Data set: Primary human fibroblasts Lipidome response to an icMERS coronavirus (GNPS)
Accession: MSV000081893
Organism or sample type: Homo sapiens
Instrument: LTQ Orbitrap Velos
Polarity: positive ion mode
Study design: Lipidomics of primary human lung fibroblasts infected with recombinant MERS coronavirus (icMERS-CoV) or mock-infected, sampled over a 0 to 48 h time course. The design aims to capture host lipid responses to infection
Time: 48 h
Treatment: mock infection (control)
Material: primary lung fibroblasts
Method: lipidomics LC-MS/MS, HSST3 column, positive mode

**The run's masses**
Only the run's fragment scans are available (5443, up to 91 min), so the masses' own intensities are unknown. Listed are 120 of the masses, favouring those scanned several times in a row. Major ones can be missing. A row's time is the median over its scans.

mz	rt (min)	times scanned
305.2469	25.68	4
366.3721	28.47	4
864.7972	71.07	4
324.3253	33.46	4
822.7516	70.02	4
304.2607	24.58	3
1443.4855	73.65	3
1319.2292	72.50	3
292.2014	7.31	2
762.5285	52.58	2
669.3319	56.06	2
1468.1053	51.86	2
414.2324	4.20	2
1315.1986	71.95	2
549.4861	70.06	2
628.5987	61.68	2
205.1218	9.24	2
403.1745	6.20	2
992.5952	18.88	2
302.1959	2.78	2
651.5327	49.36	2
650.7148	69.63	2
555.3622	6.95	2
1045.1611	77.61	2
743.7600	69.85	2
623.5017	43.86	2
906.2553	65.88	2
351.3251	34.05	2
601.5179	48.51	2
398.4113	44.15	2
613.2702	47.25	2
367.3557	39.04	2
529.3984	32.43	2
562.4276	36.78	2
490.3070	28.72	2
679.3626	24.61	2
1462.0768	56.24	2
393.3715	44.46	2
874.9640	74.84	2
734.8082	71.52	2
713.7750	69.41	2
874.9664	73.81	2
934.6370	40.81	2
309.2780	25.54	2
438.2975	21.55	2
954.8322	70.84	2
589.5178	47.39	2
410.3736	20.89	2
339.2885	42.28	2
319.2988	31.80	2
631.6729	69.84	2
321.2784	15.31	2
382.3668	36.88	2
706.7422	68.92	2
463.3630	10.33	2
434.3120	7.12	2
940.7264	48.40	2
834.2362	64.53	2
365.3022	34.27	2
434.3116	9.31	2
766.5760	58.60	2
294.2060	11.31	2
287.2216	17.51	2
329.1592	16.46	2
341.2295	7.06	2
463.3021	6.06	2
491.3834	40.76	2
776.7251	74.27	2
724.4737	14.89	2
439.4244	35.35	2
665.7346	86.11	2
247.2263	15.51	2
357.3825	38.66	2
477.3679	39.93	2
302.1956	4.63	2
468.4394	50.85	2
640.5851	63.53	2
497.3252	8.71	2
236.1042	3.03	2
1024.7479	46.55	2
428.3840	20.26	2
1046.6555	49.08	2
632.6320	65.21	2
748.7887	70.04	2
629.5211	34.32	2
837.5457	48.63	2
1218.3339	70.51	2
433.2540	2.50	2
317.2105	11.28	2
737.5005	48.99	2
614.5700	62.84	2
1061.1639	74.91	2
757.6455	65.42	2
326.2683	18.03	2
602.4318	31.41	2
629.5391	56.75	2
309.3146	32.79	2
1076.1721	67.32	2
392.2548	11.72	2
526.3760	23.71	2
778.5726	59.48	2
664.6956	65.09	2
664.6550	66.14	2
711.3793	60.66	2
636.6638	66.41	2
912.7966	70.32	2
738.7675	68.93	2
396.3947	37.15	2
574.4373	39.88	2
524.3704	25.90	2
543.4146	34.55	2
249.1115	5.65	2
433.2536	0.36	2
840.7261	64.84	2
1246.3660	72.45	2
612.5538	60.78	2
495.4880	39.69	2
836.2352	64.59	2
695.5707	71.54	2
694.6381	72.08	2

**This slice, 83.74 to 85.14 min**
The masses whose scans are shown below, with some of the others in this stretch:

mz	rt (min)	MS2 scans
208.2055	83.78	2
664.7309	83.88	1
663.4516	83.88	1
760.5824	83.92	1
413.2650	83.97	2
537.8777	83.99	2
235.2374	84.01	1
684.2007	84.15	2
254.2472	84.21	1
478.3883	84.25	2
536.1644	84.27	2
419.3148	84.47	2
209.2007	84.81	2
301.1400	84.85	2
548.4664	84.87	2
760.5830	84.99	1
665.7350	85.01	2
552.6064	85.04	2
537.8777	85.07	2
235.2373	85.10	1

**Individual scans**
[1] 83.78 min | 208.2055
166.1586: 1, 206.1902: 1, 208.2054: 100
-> The ion is C14H26N+.
Fragment ions:
166.1586 C11H20N+
208.2054 precursor

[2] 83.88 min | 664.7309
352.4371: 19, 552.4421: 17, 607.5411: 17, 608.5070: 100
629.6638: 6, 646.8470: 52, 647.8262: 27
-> Reads as inorganic or metal-containing ion.

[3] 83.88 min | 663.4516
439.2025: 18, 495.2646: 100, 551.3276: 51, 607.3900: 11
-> Tris(2,4-di-tert-butylphenyl)phosphate, C42H63O4P, [M+H]+, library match (level 2). SMILES CC(C)(C)c1ccc(OP(=O)(Oc2ccc(C(C)(C)C)cc2C(C)(C)C)Oc2ccc(C(C)(C)C)cc2C(C)(C)C)c(C(C)(C)C)c1 Regioisomers cannot be ruled out by MS2. Belongs to Organic phosphoric acids and derivatives.
Fragment ions:
439.2025 C26H32O4P+
495.2646 C30H40O4P+
551.3276 C34H48O4P+
607.3900 C38H56O4P+

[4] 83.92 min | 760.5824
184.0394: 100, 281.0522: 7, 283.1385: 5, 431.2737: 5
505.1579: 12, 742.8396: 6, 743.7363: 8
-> The ion is C42H83NO8P+. Likely class: Glycerophospholipids.
Fragment ions:
184.0394 C11H6NO2+
431.2737 C19H44O8P+

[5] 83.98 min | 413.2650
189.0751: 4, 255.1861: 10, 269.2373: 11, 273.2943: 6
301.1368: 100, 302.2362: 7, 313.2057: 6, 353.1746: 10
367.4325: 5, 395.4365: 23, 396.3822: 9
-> Best ion formula, uncertain: C24H38NaO4+.

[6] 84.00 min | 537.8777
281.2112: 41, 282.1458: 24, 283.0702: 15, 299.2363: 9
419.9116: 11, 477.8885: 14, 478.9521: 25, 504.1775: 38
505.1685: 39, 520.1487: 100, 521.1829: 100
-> Reads as inorganic or metal-containing ion. This scan alone may not settle the call.

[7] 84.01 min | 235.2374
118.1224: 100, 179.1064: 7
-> The ion is C12H31N2O2+.
Fragment ions:
118.1224 C6H16NO+

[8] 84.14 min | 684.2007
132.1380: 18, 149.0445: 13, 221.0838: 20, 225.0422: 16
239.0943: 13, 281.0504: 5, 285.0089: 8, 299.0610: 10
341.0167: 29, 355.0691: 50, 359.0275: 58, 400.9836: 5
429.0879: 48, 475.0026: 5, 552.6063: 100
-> Reads as siloxane background ion.

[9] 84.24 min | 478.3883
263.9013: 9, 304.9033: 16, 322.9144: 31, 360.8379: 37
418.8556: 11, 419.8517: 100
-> Best ion formula, uncertain: C29H52NO4+. This scan alone may not settle the call. Much of the strong signal is not assigned to this ion.

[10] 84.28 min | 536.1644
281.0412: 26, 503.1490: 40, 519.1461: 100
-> Reads as siloxane background ion. This scan alone may not settle the call.

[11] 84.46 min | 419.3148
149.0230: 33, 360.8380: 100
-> C26H43O4+; most likely C26H42O4 as [M+H]+. No structure assigned. Much of the strong signal is not assigned to this ion.

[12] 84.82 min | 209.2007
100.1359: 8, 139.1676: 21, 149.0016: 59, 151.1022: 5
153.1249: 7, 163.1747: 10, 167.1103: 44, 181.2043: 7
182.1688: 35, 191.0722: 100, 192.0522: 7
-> The ion is C13H25N2+. This scan alone may not settle the call. Much of the strong signal is not assigned to this ion.

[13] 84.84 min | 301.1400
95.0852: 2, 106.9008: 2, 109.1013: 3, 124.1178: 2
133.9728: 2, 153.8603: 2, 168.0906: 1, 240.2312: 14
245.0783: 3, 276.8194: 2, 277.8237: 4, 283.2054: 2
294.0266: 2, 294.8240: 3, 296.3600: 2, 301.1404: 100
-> Mass differences fit C4H8 to 245.0783. By mass alone: 109.1013 C8H13+, 95.0852 C7H11+.

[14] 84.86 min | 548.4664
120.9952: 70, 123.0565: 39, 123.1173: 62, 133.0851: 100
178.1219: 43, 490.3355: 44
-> Best ion formula, uncertain: C34H62NO4+. This scan alone may not settle the call.
Fragment ions:
123.1173 C9H15+
178.1219 C11H16NO+

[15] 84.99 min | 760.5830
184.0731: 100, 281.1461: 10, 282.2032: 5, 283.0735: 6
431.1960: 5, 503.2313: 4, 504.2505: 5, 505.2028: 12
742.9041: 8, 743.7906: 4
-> [M+H]+ of PC 34:1, C42H82NO8P (rule-based lipid annotation).
Fragment ions:
184.0731 C5H15NO4P+

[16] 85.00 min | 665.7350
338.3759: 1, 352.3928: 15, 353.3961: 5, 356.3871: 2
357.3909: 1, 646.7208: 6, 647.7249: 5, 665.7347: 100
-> Reads as inorganic or metal-containing ion. This scan alone may not settle the call.

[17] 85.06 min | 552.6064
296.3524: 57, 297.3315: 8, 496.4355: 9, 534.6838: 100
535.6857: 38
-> Best ion formula, uncertain: C37H78NO+.

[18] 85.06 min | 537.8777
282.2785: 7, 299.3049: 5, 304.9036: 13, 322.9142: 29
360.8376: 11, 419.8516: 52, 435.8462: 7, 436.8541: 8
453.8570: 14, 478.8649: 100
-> Reads as inorganic or metal-containing ion.

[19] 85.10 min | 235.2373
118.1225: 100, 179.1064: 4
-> The ion is C12H31N2O2+.
Fragment ions:
118.1225 C6H16NO+

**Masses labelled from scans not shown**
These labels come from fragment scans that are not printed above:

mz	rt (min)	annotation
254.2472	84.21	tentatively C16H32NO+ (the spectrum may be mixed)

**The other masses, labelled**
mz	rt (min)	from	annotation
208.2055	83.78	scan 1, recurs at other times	C14H26N+ (perhaps background, or a peak's tail)
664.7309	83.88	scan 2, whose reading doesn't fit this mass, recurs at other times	unknown (perhaps background, or a peak's tail)
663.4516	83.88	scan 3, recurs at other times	putatively Tris(2,4-di-tert-butylphenyl)phosphate, C42H63O4P [M+H]+, usually a lab contaminant (perhaps background, or a peak's tail)
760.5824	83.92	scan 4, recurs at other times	C42H83NO8P+ (perhaps background, or a peak's tail)
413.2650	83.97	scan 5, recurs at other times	tentatively C24H38NaO4+ (perhaps background, or a peak's tail)
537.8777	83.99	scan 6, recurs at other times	probably an inorganic or metal-containing ion (perhaps background, or a peak's tail)
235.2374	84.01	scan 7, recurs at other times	C12H31N2O2+ (perhaps background, or a peak's tail)
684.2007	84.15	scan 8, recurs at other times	probably a siloxane background ion (perhaps background, or a peak's tail)
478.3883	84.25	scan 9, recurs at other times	tentatively C29H52NO4+ (the spectrum may be mixed) (perhaps background, or a peak's tail)
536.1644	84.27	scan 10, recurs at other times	probably a siloxane background ion (perhaps background, or a peak's tail)
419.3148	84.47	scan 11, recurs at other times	probably C26H42O4 [M+H]+ (the spectrum may be mixed) (perhaps background, or a peak's tail)
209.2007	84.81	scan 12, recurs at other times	probably C13H25N2+ (the spectrum may be mixed) (perhaps background, or a peak's tail)
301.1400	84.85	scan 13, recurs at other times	unknown (perhaps background, or a peak's tail)
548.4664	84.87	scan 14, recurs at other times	tentatively C34H62NO4+ (perhaps background, or a peak's tail)
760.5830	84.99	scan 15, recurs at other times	PC 34:1, C42H82NO8P [M+H]+ (perhaps background, or a peak's tail)
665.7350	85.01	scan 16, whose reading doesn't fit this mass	unknown
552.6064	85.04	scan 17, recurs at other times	tentatively C37H78NO+ (perhaps background, or a peak's tail)
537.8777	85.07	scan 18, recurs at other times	probably an inorganic or metal-containing ion (perhaps background, or a peak's tail)
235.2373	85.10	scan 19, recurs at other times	C12H31N2O2+ (perhaps background, or a peak's tail)